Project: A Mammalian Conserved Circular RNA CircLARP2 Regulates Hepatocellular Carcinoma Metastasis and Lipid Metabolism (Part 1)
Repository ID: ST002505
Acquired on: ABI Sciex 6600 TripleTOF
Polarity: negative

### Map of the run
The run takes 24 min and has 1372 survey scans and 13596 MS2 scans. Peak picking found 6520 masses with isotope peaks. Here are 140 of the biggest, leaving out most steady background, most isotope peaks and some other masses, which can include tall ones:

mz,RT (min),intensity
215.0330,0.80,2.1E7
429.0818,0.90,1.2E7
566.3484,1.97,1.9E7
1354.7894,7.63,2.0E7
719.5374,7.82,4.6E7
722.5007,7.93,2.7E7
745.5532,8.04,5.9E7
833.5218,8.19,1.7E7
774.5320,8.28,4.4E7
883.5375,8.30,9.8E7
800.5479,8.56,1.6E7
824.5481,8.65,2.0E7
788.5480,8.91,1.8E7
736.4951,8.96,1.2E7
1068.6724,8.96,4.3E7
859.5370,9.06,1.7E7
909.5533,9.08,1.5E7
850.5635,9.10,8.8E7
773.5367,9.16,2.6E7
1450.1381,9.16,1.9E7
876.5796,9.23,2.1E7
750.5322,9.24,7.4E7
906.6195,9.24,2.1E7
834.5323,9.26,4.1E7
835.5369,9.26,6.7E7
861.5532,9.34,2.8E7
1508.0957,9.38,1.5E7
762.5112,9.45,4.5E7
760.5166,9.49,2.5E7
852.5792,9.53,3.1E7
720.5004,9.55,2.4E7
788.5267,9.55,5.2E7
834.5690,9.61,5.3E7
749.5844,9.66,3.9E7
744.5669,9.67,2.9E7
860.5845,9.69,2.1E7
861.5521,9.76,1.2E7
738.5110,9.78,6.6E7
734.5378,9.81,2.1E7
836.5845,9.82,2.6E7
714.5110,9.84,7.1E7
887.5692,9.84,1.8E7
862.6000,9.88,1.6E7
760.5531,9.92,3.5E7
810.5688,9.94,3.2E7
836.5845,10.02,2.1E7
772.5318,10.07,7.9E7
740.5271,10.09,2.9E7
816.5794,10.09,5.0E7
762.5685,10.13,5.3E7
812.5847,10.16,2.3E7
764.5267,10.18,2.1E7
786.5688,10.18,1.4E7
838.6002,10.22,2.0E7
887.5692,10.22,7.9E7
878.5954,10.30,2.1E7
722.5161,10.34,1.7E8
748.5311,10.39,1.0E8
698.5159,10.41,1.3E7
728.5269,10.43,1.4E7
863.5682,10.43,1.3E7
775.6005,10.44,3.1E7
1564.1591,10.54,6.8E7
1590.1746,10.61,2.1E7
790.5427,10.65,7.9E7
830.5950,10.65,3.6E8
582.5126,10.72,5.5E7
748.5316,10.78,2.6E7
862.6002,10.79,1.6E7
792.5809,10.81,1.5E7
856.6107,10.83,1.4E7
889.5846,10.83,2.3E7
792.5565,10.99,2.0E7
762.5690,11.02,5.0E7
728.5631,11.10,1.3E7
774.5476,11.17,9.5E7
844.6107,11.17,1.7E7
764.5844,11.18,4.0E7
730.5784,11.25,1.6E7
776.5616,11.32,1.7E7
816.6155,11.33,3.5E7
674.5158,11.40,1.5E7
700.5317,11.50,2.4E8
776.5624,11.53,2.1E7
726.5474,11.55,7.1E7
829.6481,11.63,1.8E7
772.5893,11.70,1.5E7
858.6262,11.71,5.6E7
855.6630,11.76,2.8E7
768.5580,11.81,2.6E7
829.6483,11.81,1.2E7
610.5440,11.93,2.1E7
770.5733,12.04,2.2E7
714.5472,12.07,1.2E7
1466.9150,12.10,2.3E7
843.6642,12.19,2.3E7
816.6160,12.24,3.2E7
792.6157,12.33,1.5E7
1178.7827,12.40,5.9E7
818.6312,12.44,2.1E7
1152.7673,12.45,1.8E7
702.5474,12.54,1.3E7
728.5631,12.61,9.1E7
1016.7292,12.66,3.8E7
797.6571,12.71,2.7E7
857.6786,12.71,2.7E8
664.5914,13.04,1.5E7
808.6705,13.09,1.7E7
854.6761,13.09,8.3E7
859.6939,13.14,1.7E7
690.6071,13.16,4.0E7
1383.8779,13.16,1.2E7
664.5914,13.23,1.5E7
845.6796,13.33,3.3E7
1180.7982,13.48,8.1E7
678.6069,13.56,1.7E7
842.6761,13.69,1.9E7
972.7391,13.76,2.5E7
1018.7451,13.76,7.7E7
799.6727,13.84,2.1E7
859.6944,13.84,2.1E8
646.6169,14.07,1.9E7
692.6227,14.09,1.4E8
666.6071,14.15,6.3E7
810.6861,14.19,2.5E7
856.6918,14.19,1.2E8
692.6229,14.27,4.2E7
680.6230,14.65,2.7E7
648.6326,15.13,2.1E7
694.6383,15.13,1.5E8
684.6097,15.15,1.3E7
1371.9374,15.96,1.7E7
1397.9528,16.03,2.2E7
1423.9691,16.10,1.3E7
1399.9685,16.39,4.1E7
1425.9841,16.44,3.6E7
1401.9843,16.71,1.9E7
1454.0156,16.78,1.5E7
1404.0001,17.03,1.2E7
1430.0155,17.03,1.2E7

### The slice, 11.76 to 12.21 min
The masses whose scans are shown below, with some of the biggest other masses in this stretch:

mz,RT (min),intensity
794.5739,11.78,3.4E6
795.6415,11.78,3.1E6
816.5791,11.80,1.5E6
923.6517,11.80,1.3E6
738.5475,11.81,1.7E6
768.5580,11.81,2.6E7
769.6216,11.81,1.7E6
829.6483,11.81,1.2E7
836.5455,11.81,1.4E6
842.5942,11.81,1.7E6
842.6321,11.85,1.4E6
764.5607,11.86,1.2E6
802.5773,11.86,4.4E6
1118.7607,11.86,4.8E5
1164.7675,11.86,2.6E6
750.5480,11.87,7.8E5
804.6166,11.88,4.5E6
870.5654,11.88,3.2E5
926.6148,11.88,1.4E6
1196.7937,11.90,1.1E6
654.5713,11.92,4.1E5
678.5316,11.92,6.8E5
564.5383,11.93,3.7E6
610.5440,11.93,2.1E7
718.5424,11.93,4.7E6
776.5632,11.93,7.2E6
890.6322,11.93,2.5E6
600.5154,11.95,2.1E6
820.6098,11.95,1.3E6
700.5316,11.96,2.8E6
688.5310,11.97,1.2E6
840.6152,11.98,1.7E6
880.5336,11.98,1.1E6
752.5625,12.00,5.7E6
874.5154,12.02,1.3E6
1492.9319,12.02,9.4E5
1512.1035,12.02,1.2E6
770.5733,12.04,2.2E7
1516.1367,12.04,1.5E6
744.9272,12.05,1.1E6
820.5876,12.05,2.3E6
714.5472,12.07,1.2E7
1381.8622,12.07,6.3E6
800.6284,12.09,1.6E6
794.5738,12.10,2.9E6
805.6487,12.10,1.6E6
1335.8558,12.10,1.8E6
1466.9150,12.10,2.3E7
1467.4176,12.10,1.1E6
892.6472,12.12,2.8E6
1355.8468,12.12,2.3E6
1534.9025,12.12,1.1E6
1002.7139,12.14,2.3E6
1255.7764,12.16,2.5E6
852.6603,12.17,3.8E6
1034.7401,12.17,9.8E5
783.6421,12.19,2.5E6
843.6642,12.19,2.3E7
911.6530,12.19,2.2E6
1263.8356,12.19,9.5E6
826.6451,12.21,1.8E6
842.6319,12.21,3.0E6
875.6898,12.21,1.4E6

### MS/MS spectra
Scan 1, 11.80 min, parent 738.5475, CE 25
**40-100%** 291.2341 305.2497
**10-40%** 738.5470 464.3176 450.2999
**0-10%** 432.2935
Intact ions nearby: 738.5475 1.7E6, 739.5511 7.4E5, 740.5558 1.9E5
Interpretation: Likely formula C42H78NO7P ([M-H]-, ion C42H77NO7P-). Estimated probability 0.96.
Peak formulas, by exact mass: 738.5470 = precursor; 450.2999 = C22H45NO6P-; 305.2497 = C20H33O2-; 291.2341 = C19H31O2-

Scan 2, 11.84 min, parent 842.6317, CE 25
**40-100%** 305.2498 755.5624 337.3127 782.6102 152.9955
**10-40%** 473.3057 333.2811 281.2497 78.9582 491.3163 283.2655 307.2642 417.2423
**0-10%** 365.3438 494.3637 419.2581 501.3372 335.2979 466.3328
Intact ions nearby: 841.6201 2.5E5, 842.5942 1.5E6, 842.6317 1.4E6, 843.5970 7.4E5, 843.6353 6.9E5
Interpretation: A weak lead: PC O-38:3, C46H88NO7P, [M+HCOO]-. Estimated probability 0.55. The spectrum may be mixed.
Peak formulas, by exact mass: 782.6102 = C45H85NO7P- loss of C2H4O2; 755.5624 = C43H80O8P- loss of C4H9NO; 501.3372 = C27H50O6P-; 494.3637 = C25H53NO6P-; 491.3163 = C25H48O7P-; 473.3057 = C25H46O6P-; 419.2581 = C21H40O6P-; 417.2423 = C21H38O6P-; 365.3438 = C24H45O2-; 337.3127 = C22H41O2-; 333.2811 = C22H37O2-; 305.2498 = C20H33O2-; 283.2655 = C18H35O2-; 281.2497 = C18H33O2-; 152.9955 = C3H6O5P-

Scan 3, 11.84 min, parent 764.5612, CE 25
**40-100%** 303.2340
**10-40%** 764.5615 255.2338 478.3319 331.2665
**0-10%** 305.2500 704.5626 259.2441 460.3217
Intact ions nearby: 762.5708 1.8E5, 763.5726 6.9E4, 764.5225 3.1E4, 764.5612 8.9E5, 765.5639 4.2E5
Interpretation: Best ion formula, uncertain: C44H79NO7P-.
Peak formulas, by exact mass: 764.5615 = precursor; 478.3319 = C24H49NO6P-; 460.3217 = C24H47NO5P-; 305.2500 = C20H33O2-; 303.2340 = C20H31O2-; 259.2441 = C19H31-; 255.2338 = C16H31O2-

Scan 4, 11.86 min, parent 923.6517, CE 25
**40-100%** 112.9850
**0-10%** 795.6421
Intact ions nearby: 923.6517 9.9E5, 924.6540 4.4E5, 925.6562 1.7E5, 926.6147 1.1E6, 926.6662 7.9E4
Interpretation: Ion formula C49H93N2NaO10P-; adduct and structure open. This ion alone may not settle the call.

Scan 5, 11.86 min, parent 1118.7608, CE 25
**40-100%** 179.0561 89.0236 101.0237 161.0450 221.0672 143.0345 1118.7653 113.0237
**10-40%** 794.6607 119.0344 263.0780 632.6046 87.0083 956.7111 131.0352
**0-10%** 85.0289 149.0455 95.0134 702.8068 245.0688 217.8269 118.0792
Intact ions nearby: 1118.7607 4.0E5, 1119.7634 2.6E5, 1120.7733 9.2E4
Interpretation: Best ion formula, uncertain: C59H108NO18-. This ion alone may not settle the call.

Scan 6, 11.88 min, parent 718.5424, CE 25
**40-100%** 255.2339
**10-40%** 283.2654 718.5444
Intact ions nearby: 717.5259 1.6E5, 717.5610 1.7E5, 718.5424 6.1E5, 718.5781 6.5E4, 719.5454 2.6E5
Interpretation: phosphatidylethanolamine; PE 16:0_18:0; C39H78NO8P; [M-H]-. The spectrum gives chain length, not branching or attachment site.
Peak formulas, by exact mass: 718.5444 = precursor; 283.2654 = C18H35O2-; 255.2339 = C16H31O2-

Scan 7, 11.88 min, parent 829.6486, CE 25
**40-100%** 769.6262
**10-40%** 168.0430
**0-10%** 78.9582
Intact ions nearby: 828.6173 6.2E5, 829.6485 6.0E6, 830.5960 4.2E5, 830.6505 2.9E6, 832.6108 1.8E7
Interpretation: SM 40:2;O2, C45H89N2O6P, [M+HCOO]-; sphingomyelin by its class-specific fragments.
Peak formulas, by exact mass: 769.6262 = C44H86N2O6P- loss of C2H4O2; 168.0430 = C4H11NO4P-

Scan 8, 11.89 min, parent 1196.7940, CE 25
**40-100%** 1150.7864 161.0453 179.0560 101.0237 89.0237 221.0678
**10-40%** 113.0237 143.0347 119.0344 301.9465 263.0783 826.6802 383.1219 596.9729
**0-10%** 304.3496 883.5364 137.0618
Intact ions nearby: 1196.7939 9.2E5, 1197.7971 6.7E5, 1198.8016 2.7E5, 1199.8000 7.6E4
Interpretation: Best ion formula, uncertain: C61H114NO21-. Estimated probability 0.65.
Peak formulas, by exact mass: 1150.7864 = C60H112NO19- loss of CH2O2; 826.6802 = C48H92NO9-; 383.1219 = C14H23O12-; 263.0783 = C10H15O8-; 221.0678 = C8H13O7-; 179.0560 = C6H11O6-; 161.0453 = C6H9O5-; 143.0347 = C6H7O4-; 137.0618 = C8H9O2-; 119.0344 = C4H7O4-

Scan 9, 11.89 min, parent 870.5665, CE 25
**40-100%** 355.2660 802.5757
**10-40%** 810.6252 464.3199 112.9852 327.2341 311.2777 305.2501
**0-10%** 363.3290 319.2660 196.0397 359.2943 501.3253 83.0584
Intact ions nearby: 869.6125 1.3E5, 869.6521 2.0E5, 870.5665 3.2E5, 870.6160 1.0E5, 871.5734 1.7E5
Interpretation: A weak lead: PE O-42:7, C47H82NO7P, [M-H+HCOONa]-. This ion alone may not settle the call. Estimated probability 0.54.
Peak formulas, by exact mass: 501.3253 = C30H45O6-; 363.3290 = C24H43O2-; 359.2943 = C22H40NaO2-; 355.2660 = C24H35O2-; 327.2341 = C22H31O2-; 319.2660 = C21H35O2-; 305.2501 = C20H33O2-; 196.0397 = C5H11NO5P-; 112.9852 = C2H2NaO4-

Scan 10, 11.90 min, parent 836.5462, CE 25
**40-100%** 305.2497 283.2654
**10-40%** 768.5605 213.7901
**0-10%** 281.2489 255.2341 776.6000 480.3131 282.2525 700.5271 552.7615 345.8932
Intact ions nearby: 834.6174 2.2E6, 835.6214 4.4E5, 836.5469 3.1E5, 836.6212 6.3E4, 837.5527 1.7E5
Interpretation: [M-H+HCOONa]- of PE 38:3, C43H80NO8P. This ion alone may not settle the call. Estimated probability 0.93.
Peak formulas, by exact mass: 700.5271 = C37H76NNaO7P- loss of C7H4O3; 305.2497 = C20H33O2-; 283.2654 = C18H35O2-; 281.2489 = C18H33O2-; 255.2341 = C16H31O2-

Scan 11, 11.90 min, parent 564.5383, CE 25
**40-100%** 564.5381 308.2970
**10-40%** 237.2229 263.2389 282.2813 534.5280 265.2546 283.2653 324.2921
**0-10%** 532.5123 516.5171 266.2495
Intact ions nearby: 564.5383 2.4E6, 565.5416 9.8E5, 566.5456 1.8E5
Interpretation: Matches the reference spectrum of Cer 36:1;O2: C36H71NO3, ion [M-H]-. Sum composition; the individual chains are not resolved.
Peak formulas, by exact mass: 564.5381 = precursor; 534.5280 = C35H68NO2- loss of CH2O; 532.5123 = C35H66NO2- loss of CH4O; 324.2921 = C20H38NO2-; 308.2970 = C20H38NO-; 283.2653 = C18H35O2-; 282.2813 = C18H36NO-; 265.2546 = C18H33O-; 263.2389 = C18H31O-; 237.2229 = C16H29O-

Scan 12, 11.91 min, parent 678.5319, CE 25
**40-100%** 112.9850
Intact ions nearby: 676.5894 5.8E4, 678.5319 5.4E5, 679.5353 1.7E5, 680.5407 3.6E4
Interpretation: Appears at about the same time as scan 11, and the two masses fit one molecule, C36H71NO3, as [M-H]- there and [M+CF3COO]- here. Going by this scan only: Best ion formula, uncertain: C38H73NNaO7-. This ion alone may not settle the call.

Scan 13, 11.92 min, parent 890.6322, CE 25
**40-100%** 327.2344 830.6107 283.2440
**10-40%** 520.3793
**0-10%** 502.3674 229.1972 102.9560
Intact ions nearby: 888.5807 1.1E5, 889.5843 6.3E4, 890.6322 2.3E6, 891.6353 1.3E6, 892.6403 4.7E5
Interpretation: A weak lead: PC O-42:7, C50H88NO7P, [M+HCOO]-. Estimated probability 0.66.
Peak formulas, by exact mass: 830.6107 = C49H85NO7P- loss of C2H4O2; 520.3793 = C27H55NO6P-; 502.3674 = C27H53NO5P-; 327.2344 = C22H31O2-; 283.2440 = C21H31-; 229.1972 = C17H25-

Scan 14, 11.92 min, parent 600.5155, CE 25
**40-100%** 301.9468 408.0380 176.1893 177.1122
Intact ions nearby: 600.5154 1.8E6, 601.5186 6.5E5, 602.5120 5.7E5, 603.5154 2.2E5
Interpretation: Elutes with scan 11, and together they fit one molecule, C36H71NO3, as [M-H]- there and [M+Cl]- here. That would make the ion C36H71ClNO3-.

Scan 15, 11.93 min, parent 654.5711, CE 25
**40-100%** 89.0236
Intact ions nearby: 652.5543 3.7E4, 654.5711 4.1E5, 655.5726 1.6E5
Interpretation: Best ion formula, uncertain: C39H76NO6-. This ion alone may not settle the call.

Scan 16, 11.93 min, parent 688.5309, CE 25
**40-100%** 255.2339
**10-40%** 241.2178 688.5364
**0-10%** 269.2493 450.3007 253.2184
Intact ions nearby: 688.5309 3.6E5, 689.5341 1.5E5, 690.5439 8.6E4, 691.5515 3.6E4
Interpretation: Ion formula C38H75NO7P-; adduct and structure open. Estimated probability 0.92. Likely class: Glycerophospholipids.
Peak formulas, by exact mass: 688.5364 = precursor; 450.3007 = C22H45NO6P-; 269.2493 = C17H33O2-; 255.2339 = C16H31O2-; 253.2184 = C16H29O2-; 241.2178 = C15H29O2-

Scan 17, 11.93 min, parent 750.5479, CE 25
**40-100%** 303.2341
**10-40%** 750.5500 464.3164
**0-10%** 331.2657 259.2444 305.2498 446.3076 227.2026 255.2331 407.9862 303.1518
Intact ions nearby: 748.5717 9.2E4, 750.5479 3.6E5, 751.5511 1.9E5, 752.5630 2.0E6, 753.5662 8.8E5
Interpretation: Likely formula C43H78NO7P ([M-H]-, ion C43H77NO7P-). Estimated probability 0.96. Likely class: Glycerophospholipids.
Peak formulas, by exact mass: 750.5500 = precursor; 464.3164 = C23H47NO6P-; 331.2657 = C22H35O2-; 305.2498 = C20H33O2-; 303.2341 = C20H31O2-; 259.2444 = C19H31-; 255.2331 = C16H31O2-; 227.2026 = C14H27O2-

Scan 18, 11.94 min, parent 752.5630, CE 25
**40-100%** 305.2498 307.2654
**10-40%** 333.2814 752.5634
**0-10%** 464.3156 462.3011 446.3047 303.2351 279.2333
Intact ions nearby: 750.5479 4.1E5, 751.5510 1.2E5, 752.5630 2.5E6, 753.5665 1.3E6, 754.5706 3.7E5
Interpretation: Likely formula C43H80NO7P ([M-H]-, ion C43H79NO7P-). Estimated probability 0.98.
Peak formulas, by exact mass: 752.5634 = precursor; 464.3156 = C23H47NO6P-; 462.3011 = C23H45NO6P-; 333.2814 = C22H37O2-; 307.2654 = C20H35O2-; 305.2498 = C20H33O2-

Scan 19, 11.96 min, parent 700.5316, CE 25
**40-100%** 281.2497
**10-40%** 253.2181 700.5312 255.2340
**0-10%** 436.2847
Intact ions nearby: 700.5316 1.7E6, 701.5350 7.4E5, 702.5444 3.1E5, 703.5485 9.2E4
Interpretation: Likely formula C39H76NO7P ([M-H]-, ion C39H75NO7P-). Estimated probability 0.99. Likely class: Glycerophospholipids.
Peak formulas, by exact mass: 700.5312 = precursor; 436.2847 = C21H43NO6P-; 281.2497 = C18H33O2-; 255.2340 = C16H31O2-; 253.2181 = C16H29O2-

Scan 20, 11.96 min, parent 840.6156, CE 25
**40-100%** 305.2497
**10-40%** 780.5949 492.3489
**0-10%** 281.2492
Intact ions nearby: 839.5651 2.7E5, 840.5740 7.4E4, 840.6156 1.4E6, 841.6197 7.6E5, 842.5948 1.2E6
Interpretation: Likely formula C46H86NO7P ([M+HCOO]-, ion C47H87NO9P-). Estimated probability 0.72. Likely class: Glycerophospholipids.
Peak formulas, by exact mass: 780.5949 = C45H83NO7P- loss of C2H4O2; 492.3489 = C25H51NO6P-; 305.2497 = C20H33O2-

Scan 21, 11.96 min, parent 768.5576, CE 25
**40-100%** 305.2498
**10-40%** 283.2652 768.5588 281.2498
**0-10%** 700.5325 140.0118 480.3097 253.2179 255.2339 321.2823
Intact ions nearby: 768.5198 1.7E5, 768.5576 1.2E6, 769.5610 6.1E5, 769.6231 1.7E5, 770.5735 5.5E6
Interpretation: Appears at about the same time as scan 10, and together they fit one molecule, C43H80NO8P, as [M-H+HCOONa]- there and [M-H]- here. Fragments are those of a phosphatidylethanolamine. Mass fits PE 18:0_20:3, C43H80NO8P, as [M-H]-. Double-bond positions are not determined.
Peak formulas, by exact mass: 768.5588 = precursor; 700.5325 = C39H75NO7P- loss of C4H4O; 480.3097 = C23H47NO7P-; 305.2498 = C20H33O2-; 283.2652 = C18H35O2-; 281.2498 = C18H33O2-; 140.0118 = C2H7NO4P-

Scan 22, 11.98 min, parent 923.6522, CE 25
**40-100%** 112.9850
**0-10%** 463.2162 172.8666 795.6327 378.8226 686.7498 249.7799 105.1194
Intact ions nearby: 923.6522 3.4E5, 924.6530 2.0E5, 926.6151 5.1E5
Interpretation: Ion formula C49H93N2NaO10P-; adduct and structure open. This ion alone may not settle the call. Estimated probability 0.95.
Peak formulas, by exact mass: 112.9850 = C2H2NaO4-

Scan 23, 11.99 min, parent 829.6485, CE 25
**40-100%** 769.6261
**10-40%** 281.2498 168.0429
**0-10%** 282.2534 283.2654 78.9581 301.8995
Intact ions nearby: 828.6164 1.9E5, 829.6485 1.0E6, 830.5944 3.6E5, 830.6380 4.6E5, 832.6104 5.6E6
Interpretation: Fragments are those of a sphingomyelin. Mass fits SM 40:2;O2, C45H89N2O6P, as [M+HCOO]-.
Peak formulas, by exact mass: 769.6261 = C44H86N2O6P- loss of C2H4O2; 283.2654 = C18H35O2-; 281.2498 = C18H33O2-; 168.0429 = C4H11NO4P-

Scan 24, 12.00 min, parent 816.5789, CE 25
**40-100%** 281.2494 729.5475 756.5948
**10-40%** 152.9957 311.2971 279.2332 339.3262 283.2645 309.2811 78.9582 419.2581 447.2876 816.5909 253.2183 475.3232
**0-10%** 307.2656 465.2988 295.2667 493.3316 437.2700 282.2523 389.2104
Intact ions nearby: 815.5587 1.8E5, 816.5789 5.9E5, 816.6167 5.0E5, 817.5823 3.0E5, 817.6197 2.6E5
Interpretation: Fragments are those of a phosphatidylserine. Mass fits PS 38:1, C44H84NO10P, as [M-H]-.
Peak formulas, by exact mass: 729.5475 = C41H78O8P- loss of C3H5NO2; 493.3316 = C25H50O7P-; 465.2988 = C23H46O7P-; 419.2581 = C21H40O6P-; 389.2104 = C19H34O6P-; 311.2971 = C20H39O2-; 309.2811 = C20H37O2-; 307.2656 = C20H35O2-; 283.2645 = C18H35O2-; 281.2494 = C18H33O2-; 279.2332 = C18H31O2-; 253.2183 = C16H29O2-; 152.9957 = C3H6O5P-

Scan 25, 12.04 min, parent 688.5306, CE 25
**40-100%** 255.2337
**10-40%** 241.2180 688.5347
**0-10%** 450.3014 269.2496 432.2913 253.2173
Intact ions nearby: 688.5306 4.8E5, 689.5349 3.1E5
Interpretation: [M-H]- of PE O-33:1, C38H76NO7P. Estimated probability 0.92.
Peak formulas, by exact mass: 688.5347 = precursor; 450.3014 = C22H45NO6P-; 269.2496 = C17H33O2-; 255.2337 = C16H31O2-; 241.2180 = C15H29O2-

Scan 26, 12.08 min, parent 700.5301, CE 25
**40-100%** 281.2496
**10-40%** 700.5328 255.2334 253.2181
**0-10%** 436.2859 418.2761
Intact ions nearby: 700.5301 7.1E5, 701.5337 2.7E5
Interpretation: Likely formula C39H76NO7P ([M-H]-, ion C39H75NO7P-). Estimated probability 0.99. Likely class: Glycerophospholipids.
Peak formulas, by exact mass: 700.5328 = precursor; 436.2859 = C21H43NO6P-; 281.2496 = C18H33O2-; 255.2334 = C16H31O2-; 253.2181 = C16H29O2-

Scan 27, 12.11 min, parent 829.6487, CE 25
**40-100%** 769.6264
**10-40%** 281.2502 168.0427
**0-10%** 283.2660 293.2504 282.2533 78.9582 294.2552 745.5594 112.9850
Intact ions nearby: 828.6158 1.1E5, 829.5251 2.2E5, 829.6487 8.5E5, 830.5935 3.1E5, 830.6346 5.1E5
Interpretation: sphingomyelin; SM 40:2;O2; C45H89N2O6P; [M+HCOO]-.
Peak formulas, by exact mass: 769.6264 = C44H86N2O6P- loss of C2H4O2; 293.2504 = C19H33O2-; 283.2660 = C18H35O2-; 281.2502 = C18H33O2-; 168.0427 = C4H11NO4P-

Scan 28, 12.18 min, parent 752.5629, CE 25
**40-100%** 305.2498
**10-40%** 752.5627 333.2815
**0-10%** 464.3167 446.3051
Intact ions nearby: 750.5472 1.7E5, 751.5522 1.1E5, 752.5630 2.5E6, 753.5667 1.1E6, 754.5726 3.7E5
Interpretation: Likely formula C43H80NO7P ([M-H]-, ion C43H79NO7P-). Estimated probability 1.00. Likely class: Glycerophospholipids.
Peak formulas, by exact mass: 752.5627 = precursor; 464.3167 = C23H47NO6P-; 333.2815 = C22H37O2-; 305.2498 = C20H33O2-

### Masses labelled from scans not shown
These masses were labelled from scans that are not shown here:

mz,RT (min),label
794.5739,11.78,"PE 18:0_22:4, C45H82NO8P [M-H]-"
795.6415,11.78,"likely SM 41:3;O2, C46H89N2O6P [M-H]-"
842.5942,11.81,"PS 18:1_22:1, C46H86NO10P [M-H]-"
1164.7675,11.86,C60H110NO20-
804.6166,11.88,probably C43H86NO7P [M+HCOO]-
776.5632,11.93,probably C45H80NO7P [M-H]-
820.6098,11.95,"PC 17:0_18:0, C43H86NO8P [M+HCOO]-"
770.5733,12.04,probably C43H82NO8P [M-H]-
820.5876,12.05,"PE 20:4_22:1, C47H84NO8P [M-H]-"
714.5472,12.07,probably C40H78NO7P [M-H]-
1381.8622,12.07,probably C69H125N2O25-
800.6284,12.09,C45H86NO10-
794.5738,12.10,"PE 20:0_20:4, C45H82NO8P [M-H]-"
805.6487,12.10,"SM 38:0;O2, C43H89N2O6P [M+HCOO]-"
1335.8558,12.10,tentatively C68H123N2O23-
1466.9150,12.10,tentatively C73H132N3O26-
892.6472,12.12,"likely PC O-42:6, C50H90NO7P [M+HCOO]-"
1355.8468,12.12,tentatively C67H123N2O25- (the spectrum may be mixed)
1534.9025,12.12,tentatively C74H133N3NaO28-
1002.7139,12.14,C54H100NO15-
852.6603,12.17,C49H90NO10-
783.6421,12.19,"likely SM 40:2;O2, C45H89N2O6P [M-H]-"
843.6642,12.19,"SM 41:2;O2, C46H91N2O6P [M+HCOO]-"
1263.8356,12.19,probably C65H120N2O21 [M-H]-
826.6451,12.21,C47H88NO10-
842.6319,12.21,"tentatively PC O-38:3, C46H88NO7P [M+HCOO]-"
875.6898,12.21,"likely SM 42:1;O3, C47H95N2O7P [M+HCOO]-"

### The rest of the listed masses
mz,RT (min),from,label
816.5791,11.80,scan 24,"PS 38:1, C44H84NO10P [M-H]-"
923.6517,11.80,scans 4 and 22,probably C49H93N2NaO10P-
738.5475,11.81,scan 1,probably C42H78NO7P [M-H]-
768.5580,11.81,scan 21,"PE 18:0_20:3, C43H80NO8P [M-H]-"
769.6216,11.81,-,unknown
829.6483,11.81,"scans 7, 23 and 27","SM 40:2;O2, C45H89N2O6P [M+HCOO]-"
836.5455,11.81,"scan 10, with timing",probably [M-H+HCOONa]- of the molecule that gives 768.5580 (PE 18:0_20:3)
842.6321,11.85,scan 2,"tentatively PC O-38:3, C46H88NO7P [M+HCOO]- (the spectrum may be mixed)"
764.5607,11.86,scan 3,tentatively C44H79NO7P-
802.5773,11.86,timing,probably [M-H]- of the molecule that gives 870.5654 (tentatively PE O-42:7)
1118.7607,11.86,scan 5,tentatively C59H108NO18-
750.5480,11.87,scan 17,probably C43H78NO7P [M-H]-
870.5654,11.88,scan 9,"tentatively PE O-42:7, C47H82NO7P [M-H+HCOONa]-"
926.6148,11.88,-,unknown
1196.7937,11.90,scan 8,tentatively C61H114NO21-
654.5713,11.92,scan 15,tentatively C39H76NO6-
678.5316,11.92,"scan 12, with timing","tentatively C38H73NNaO7-, though it may just be [M+CF3COO]- of the molecule that gives 564.5383 (putatively Cer 36:1;O2)"
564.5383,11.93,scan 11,"putatively Cer 36:1;O2, C36H71NO3 [M-H]-"
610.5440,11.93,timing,probably [M+HCOO]- of the molecule that gives 564.5383 (putatively Cer 36:1;O2)
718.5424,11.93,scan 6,"PE 16:0_18:0, C39H78NO8P [M-H]-"
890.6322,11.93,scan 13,"tentatively PC O-42:7, C50H88NO7P [M+HCOO]-"
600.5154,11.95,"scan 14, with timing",probably [M+Cl]- of the molecule that gives 564.5383 (putatively Cer 36:1;O2)
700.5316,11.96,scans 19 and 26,probably C39H76NO7P [M-H]-
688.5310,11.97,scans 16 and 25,"PE O-33:1, C38H76NO7P [M-H]-"
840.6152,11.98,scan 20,probably C46H86NO7P [M+HCOO]-
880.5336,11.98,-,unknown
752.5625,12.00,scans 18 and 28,probably C43H80NO7P [M-H]-
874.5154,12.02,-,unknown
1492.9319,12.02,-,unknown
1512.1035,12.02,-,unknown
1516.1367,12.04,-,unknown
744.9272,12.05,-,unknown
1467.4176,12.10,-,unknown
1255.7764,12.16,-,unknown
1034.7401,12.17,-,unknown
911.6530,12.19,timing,probably [M+HCOO+HCOONa]- of the molecule that gives 843.6642 (SM 41:2;O2)

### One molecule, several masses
- At 11.81 min, 2 masses probably come from one molecule, PE 18:0_20:3 (C43H80NO8P): 768.5580 [M-H]- and 836.5455 [M-H+HCOONa]-.
- At 11.88 min, 2 masses probably come from one molecule, tentatively PE O-42:7 (C47H82NO7P): 870.5654 [M-H+HCOONa]- and 802.5773 [M-H]-.
- At 11.93 min, 3 masses probably come from one molecule, putatively Cer 36:1;O2 (C36H71NO3): 564.5383 [M-H]-, 610.5440 [M+HCOO]- and 600.5154 [M+Cl]-.
- At 12.19 min, 2 masses probably come from one molecule, SM 41:2;O2 (C46H91N2O6P): 843.6642 [M+HCOO]- and 911.6530 [M+HCOO+HCOONa]-.